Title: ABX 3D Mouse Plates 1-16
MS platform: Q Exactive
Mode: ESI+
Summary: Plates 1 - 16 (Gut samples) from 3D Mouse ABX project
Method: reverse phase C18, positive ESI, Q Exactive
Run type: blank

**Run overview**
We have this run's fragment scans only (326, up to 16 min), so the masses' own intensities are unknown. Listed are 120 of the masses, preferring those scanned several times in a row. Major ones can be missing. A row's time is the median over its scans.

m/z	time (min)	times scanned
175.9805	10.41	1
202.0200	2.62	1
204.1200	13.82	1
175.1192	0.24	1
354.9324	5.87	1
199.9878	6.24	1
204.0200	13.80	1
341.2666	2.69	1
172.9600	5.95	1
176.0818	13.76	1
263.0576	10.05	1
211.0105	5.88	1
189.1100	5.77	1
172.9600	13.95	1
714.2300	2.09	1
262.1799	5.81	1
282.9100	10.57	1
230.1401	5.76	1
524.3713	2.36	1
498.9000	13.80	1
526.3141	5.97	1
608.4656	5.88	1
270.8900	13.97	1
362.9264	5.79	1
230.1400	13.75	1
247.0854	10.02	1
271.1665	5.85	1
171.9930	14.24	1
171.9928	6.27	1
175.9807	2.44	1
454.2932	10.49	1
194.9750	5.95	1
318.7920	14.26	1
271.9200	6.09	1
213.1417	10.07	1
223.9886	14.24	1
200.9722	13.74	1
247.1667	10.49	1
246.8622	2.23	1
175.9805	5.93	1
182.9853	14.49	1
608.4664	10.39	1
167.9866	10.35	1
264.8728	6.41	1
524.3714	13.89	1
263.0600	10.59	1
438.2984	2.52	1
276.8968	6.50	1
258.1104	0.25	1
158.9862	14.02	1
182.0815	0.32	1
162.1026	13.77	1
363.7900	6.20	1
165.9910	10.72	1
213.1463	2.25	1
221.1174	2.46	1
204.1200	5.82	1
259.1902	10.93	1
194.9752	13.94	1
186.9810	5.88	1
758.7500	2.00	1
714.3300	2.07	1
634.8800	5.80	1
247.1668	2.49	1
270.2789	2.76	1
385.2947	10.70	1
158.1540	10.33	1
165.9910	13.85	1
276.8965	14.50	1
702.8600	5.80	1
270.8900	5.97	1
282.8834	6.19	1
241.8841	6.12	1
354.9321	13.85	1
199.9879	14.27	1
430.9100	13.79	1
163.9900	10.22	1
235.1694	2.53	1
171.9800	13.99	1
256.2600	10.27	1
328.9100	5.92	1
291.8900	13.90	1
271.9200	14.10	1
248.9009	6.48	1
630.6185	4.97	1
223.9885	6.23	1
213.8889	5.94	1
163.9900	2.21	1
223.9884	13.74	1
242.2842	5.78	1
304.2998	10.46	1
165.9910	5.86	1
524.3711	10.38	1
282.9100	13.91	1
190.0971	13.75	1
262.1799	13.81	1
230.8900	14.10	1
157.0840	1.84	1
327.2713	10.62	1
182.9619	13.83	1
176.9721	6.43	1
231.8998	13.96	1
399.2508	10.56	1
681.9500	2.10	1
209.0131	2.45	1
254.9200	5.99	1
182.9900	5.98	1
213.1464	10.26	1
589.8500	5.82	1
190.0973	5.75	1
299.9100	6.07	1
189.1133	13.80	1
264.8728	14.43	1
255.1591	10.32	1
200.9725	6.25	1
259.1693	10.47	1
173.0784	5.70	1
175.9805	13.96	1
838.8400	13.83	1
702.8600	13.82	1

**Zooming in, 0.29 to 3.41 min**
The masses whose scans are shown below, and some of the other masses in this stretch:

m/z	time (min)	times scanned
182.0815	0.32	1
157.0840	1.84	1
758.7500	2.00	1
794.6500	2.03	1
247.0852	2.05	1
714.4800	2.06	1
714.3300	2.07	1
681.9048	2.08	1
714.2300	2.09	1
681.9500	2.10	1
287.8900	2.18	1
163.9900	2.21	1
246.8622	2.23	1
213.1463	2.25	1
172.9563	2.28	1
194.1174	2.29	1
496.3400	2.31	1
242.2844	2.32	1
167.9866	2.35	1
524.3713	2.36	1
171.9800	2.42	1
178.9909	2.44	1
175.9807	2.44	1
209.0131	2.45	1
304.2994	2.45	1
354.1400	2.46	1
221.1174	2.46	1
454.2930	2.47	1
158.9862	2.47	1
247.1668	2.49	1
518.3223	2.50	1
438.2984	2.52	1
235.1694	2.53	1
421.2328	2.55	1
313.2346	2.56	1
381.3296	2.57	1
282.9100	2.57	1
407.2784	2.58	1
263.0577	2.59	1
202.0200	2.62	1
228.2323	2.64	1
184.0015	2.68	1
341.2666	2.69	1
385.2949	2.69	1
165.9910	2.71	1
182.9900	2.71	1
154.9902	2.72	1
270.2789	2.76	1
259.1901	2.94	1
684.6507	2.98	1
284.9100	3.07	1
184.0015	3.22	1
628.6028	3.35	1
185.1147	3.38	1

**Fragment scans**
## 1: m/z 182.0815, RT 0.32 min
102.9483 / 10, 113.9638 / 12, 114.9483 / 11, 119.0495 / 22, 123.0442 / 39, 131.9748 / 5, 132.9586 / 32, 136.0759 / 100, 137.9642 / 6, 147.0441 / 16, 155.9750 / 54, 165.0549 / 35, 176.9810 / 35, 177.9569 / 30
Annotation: Ion C9H12NO3+, likely [M+H]+ of C9H11NO3; structure open.
Assigned peaks: m/z 119.0495 C8H7O+ (CH5NO2 lost); m/z 123.0442 C7H7O2+ (C2H5NO lost); m/z 136.0759 C8H10NO+ (CH2O2 lost); m/z 147.0441 C9H7O2+ (H2O + NH3 lost); m/z 165.0549 C9H9O3+ (NH3 lost)
Possible structures for C9H11NO3 [M+H]+ (probability): Tyrosine, NC(Cc1ccc(O)cc1)C(=O)O 34%; o-Tyrosine, NC(Cc1ccccc1O)C(=O)O 7%; 3-Hydroxyphenylalanine, NC(Cc1cccc(O)c1)C(=O)O 4%; none of these 55%

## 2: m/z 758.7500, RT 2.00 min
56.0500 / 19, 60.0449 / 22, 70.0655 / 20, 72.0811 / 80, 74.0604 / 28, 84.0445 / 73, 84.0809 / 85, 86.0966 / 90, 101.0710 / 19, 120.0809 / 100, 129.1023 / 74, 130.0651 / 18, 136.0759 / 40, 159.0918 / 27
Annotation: Candidate ion formulas, none certain: C49H96N3O2+, score 0.27.

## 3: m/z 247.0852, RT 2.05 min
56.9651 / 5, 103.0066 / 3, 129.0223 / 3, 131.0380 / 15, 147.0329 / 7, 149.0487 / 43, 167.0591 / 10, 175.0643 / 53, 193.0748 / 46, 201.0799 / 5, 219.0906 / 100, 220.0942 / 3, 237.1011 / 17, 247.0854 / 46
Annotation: Probably not a sample metabolite as such: calcium adduct ion, CaC9H19O5+.

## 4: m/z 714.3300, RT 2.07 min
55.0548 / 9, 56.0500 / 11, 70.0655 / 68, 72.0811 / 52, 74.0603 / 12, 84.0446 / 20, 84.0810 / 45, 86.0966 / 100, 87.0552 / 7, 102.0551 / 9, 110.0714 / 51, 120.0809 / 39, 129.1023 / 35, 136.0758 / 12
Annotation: No confident match or formula.

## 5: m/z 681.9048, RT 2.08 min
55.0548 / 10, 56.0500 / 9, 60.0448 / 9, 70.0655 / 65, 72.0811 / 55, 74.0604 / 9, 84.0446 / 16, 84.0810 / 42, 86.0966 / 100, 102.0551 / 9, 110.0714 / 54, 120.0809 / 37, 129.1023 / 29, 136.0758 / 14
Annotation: Unknown.

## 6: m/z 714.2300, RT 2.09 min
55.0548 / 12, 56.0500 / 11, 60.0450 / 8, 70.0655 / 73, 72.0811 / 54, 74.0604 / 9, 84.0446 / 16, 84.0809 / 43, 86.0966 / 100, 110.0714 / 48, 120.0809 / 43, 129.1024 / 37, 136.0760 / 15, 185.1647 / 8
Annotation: Candidate ion formulas, none certain: C37H36N3O12+, score 0.10.

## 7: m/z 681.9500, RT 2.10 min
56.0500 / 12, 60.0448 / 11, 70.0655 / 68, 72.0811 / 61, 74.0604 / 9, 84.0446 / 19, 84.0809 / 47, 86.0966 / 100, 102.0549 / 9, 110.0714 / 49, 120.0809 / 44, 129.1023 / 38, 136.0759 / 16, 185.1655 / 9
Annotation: No confident match or formula.

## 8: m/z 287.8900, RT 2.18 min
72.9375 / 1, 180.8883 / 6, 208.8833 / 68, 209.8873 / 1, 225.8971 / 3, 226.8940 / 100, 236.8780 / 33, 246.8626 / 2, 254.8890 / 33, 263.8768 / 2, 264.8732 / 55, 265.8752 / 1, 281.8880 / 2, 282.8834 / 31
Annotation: Likely inorganic or metal-containing ion.

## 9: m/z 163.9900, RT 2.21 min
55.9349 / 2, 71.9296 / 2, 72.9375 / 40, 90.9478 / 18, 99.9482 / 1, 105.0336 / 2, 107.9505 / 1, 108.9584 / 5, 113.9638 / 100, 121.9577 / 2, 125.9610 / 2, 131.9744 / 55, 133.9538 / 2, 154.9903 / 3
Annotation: Likely inorganic or metal-containing ion.

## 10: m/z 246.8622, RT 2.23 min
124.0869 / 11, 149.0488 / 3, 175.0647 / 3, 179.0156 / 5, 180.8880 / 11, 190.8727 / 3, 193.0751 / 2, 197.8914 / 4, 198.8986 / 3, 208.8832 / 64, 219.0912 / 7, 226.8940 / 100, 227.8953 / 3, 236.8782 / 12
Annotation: Likely inorganic or metal-containing ion.

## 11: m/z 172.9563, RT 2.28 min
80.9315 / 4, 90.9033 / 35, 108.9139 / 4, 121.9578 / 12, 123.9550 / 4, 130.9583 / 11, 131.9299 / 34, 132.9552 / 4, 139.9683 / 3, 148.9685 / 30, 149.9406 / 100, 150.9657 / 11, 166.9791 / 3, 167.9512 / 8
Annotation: Likely inorganic or metal-containing ion.

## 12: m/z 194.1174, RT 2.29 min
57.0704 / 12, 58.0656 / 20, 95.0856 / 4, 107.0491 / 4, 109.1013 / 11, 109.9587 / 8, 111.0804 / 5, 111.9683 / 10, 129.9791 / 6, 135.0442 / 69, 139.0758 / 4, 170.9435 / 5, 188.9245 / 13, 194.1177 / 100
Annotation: Ion C11H16NO2+, likely [M]+ of C11H16NO2; structure open.
Assigned peaks: m/z 57.0704 C4H9+; m/z 58.0656 C3H8N+; m/z 95.0856 C7H11+ (C4H5NO2 lost); m/z 107.0491 C7H7O+ (C4H9NO lost); m/z 109.1013 C8H13+ (C3H3NO2 lost); m/z 111.0804 C7H11O+ (C4H5NO lost); m/z 135.0442 C8H7O2+ (C3H9N lost); m/z 139.0758 C8H11O2+ (C3H5N lost); m/z 194.1177 precursor
Possible structures for C11H16NO2 [M]+ (probability): (4-carboxyphenyl)methyl-trimethylazanium, C[N+](C)(C)Cc1ccc(C(=O)O)cc1 46%; none of these 54%

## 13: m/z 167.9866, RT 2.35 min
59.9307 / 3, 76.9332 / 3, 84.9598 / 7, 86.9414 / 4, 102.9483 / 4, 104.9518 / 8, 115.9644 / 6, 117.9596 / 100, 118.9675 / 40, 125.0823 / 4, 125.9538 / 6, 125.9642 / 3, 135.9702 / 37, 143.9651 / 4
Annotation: Likely inorganic or metal-containing ion.

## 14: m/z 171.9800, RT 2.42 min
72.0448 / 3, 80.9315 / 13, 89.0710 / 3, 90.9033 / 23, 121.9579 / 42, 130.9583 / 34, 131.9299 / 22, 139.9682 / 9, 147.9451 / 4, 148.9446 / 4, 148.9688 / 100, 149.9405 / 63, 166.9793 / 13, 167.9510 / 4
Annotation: Likely inorganic or metal-containing ion.

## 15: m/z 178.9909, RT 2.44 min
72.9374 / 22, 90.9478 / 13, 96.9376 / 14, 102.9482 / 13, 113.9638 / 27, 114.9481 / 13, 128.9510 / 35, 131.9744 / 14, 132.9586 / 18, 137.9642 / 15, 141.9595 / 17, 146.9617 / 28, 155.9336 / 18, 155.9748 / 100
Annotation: Likely inorganic or metal-containing ion.

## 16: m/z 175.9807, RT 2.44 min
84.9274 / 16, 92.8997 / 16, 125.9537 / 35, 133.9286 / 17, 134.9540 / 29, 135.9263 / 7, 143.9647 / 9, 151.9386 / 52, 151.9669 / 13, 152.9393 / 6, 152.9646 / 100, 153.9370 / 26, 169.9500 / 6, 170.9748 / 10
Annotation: Likely inorganic or metal-containing ion.

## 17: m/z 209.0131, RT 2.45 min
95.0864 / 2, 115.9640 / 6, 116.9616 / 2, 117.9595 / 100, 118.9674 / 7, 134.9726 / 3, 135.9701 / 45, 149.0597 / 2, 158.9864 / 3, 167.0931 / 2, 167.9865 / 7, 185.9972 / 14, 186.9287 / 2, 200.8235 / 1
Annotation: Likely inorganic or metal-containing ion.

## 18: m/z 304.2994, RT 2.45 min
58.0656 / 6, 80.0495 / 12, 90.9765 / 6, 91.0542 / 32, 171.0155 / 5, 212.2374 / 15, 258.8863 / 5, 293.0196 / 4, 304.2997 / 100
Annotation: Tentatively Benzododecinium, CCCCCCCCCCCC[N+](C)(C)Cc1ccccc1 or a related isomer (C21H38N, [M]+). Class: Benzene and substituted derivatives.
Assigned peaks: m/z 58.0656 C3H8N+; m/z 80.0495 C5H6N+; m/z 91.0542 C7H7+; m/z 212.2374 C14H30N+ (C7H8 lost); m/z 304.2997 precursor

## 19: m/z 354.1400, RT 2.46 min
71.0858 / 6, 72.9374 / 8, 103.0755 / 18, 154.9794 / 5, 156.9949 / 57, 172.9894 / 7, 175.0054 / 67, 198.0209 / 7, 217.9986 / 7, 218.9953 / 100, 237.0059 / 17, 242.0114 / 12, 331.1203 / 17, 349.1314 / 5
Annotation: Probably not a sample metabolite as such: iron adduct ion, FeC13H32NO4S+.

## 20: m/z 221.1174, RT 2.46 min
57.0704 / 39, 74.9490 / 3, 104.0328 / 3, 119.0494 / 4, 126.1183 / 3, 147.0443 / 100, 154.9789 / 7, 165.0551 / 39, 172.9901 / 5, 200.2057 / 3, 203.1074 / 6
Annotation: Composition C13H17O3+; not identified further.
Assigned peaks: m/z 57.0704 C4H9+; m/z 119.0494 C8H7O+; m/z 147.0443 C9H7O2+ (C4H10O lost); m/z 165.0551 C9H9O3+ (C4H8 lost); m/z 203.1074 C13H15O2+ (H2O lost)

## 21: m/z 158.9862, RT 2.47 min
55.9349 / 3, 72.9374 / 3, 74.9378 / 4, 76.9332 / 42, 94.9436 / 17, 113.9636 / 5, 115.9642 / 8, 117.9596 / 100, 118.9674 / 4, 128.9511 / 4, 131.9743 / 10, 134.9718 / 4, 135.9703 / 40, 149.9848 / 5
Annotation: Likely inorganic or metal-containing ion.

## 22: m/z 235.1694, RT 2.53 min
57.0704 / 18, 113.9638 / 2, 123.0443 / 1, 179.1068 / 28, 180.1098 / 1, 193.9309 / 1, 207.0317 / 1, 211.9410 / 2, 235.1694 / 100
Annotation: Tentatively 3,5-Ditert-butyl-4-hydroxybenzaldehyde, CC(C)(C)c1cc(C=O)cc(C(C)(C)C)c1O or a related isomer (C15H22O2, [M+H]+).
Assigned peaks: m/z 57.0704 C4H9+; m/z 179.1068 C11H15O2+ (C4H8 lost); m/z 235.1694 precursor
Possible structures for C15H22O2 [M+H]+ (probability): 3,5-Ditert-butyl-4-hydroxybenzaldehyde, CC(C)(C)c1cc(C=O)cc(C(C)(C)C)c1O 49%; 3,5-Di-tert-butylsalicylaldehyde, CC(C)(C)c1cc(C=O)c(O)c(C(C)(C)C)c1 6%; none of these 45%

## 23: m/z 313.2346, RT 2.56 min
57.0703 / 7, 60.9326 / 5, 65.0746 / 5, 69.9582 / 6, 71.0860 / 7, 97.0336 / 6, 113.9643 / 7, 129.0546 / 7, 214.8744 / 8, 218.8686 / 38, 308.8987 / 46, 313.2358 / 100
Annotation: Tentative composition C16H34NaO4+. Another ion of the same compound would help confirm this.

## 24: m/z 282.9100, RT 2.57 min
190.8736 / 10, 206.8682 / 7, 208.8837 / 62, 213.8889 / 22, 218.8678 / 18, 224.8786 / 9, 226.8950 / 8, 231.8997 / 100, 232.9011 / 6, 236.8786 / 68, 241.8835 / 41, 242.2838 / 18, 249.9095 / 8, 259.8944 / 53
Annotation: Likely inorganic or metal-containing ion.

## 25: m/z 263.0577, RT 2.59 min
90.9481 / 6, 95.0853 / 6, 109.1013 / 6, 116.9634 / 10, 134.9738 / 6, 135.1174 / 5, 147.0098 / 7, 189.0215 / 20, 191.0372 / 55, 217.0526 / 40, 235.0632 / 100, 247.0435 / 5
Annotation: Probably not a sample metabolite as such: iron adduct ion, FeC9H19O5+. This scan alone may not settle the call.

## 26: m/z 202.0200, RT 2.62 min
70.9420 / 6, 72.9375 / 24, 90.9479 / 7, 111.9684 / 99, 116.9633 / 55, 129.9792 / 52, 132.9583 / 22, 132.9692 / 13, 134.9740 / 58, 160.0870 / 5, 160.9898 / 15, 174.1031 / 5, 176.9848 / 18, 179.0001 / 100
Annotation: Likely inorganic or metal-containing ion.

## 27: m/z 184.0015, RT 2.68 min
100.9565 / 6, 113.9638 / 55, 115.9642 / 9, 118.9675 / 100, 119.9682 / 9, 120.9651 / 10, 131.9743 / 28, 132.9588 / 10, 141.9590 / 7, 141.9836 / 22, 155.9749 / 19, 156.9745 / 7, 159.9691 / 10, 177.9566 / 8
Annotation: Likely inorganic or metal-containing ion. This scan alone may not settle the call.

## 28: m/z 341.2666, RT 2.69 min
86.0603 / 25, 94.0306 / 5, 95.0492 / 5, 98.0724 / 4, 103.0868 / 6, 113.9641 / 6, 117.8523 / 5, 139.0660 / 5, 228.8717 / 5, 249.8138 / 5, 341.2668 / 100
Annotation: Tentative composition C18H38NaO4+. Another ion of the same compound would help confirm this.

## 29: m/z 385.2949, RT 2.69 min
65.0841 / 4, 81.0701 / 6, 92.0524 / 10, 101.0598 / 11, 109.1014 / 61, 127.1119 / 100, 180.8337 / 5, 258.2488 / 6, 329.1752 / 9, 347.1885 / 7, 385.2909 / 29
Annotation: Tentative composition C22H41O5+.
Assigned peaks: m/z 81.0701 C6H9+; m/z 101.0598 C5H9O2+; m/z 109.1014 C8H13+; m/z 127.1119 C8H15O+; m/z 385.2909 precursor

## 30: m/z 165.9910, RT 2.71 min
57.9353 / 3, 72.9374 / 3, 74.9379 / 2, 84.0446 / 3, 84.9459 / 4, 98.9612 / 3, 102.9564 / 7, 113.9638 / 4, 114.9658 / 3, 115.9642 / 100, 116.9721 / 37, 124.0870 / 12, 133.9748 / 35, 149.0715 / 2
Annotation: Likely inorganic or metal-containing ion.

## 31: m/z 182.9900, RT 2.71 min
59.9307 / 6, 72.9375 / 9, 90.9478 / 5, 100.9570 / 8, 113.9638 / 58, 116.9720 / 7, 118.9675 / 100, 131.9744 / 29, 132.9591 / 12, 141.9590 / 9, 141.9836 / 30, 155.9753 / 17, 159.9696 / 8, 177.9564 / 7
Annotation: Likely inorganic or metal-containing ion.

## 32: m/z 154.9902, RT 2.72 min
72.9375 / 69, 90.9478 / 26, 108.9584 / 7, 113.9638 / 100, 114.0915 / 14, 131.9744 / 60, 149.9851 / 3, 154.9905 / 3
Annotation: Likely inorganic or metal-containing ion.

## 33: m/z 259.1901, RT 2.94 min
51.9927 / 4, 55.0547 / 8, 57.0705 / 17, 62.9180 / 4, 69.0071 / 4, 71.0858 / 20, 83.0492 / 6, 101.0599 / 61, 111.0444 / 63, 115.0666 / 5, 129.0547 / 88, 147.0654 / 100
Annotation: [M+H]+ of C14H26O4; probably Mono(2-ethylhexyl) adipate, CCCCC(CC)COC(=O)CCCCC(=O)O or a near isomer.
Assigned peaks: m/z 55.0547 C4H7+; m/z 57.0705 C4H9+; m/z 71.0858 C5H11+; m/z 83.0492 C5H7O+; m/z 101.0599 C5H9O2+; m/z 111.0444 C6H7O2+; m/z 129.0547 C6H9O3+; m/z 147.0654 C6H11O4+
Possible structures for C14H26O4 [M+H]+ (probability): Mono(2-ethylhexyl) adipate, CCCCC(CC)COC(=O)CCCCC(=O)O 20%; Diisobutyl adipate, CC(C)COC(=O)CCCCC(=O)OCC(C)C 4%; none of these 76%

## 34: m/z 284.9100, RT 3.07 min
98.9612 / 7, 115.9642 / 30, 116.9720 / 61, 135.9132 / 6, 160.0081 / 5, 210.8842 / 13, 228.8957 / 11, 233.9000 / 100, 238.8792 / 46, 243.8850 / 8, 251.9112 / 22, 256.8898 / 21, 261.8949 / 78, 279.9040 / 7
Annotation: Likely inorganic or metal-containing ion.

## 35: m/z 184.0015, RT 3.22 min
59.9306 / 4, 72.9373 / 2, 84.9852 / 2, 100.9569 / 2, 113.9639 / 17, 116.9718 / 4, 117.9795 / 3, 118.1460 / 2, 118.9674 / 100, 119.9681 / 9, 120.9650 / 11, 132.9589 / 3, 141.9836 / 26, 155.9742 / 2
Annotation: Likely inorganic or metal-containing ion.

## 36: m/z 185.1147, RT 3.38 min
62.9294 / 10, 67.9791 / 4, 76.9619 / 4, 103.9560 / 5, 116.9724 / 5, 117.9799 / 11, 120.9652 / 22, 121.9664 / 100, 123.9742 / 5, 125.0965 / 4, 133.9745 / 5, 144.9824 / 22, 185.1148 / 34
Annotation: Likely inorganic or metal-containing ion.

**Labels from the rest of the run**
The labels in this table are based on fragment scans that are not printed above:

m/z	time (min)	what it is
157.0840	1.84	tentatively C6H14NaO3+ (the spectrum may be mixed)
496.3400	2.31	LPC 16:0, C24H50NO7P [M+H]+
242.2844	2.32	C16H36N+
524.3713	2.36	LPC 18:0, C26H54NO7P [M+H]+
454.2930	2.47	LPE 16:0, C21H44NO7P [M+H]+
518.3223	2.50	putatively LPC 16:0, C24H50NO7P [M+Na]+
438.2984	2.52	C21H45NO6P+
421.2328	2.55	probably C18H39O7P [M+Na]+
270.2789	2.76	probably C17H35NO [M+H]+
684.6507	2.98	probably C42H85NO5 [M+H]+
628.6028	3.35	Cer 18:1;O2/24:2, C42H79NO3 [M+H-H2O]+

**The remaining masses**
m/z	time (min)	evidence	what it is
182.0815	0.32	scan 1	probably C9H11NO3 [M+H]+
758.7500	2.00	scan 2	unknown
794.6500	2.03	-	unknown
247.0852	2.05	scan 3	probably a calcium adduct ion
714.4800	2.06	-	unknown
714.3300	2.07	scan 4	unknown
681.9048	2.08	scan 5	unknown
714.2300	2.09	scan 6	unknown
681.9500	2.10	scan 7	unknown
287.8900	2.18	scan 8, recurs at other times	probably an inorganic or metal-containing ion (perhaps background, or a peak's tail)
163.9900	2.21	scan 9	probably an inorganic or metal-containing ion
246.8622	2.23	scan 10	probably an inorganic or metal-containing ion
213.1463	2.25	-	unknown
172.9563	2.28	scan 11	probably an inorganic or metal-containing ion
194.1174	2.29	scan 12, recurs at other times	probably C11H16NO2 [M]+ (perhaps background, or a peak's tail)
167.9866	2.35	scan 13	probably an inorganic or metal-containing ion
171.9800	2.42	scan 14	probably an inorganic or metal-containing ion
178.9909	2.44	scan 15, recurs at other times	probably an inorganic or metal-containing ion (perhaps background, or a peak's tail)
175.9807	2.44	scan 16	probably an inorganic or metal-containing ion
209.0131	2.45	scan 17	probably an inorganic or metal-containing ion
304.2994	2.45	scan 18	tentatively Benzododecinium or an isomer, C21H38N [M]+, usually a lab contaminant
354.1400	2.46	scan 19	probably an iron adduct ion
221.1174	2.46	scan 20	C13H17O3+
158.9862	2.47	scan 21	probably an inorganic or metal-containing ion
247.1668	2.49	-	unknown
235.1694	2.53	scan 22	tentatively 3,5-Ditert-butyl-4-hydroxybenzaldehyde or an isomer, C15H22O2 [M+H]+, usually a lab contaminant
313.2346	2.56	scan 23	tentatively C16H34NaO4+
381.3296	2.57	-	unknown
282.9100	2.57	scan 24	probably an inorganic or metal-containing ion
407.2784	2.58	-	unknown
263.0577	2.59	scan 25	probably an iron adduct ion
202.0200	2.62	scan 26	probably an inorganic or metal-containing ion
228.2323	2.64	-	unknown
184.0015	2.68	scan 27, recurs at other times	probably an inorganic or metal-containing ion (perhaps background, or a peak's tail)
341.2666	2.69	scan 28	tentatively C18H38NaO4+
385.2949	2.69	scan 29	tentatively C22H41O5+
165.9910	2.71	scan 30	probably an inorganic or metal-containing ion
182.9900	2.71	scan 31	probably an inorganic or metal-containing ion
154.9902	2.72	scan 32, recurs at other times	probably an inorganic or metal-containing ion (perhaps background, or a peak's tail)
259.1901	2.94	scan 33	likely Mono(2-ethylhexyl) adipate or an isomer, C14H26O4 [M+H]+, usually a lab contaminant
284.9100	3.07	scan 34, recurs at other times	probably an inorganic or metal-containing ion (perhaps background, or a peak's tail)
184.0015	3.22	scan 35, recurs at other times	probably an inorganic or metal-containing ion (perhaps background, or a peak's tail)
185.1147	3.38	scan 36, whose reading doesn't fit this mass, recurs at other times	unknown (perhaps background, or a peak's tail)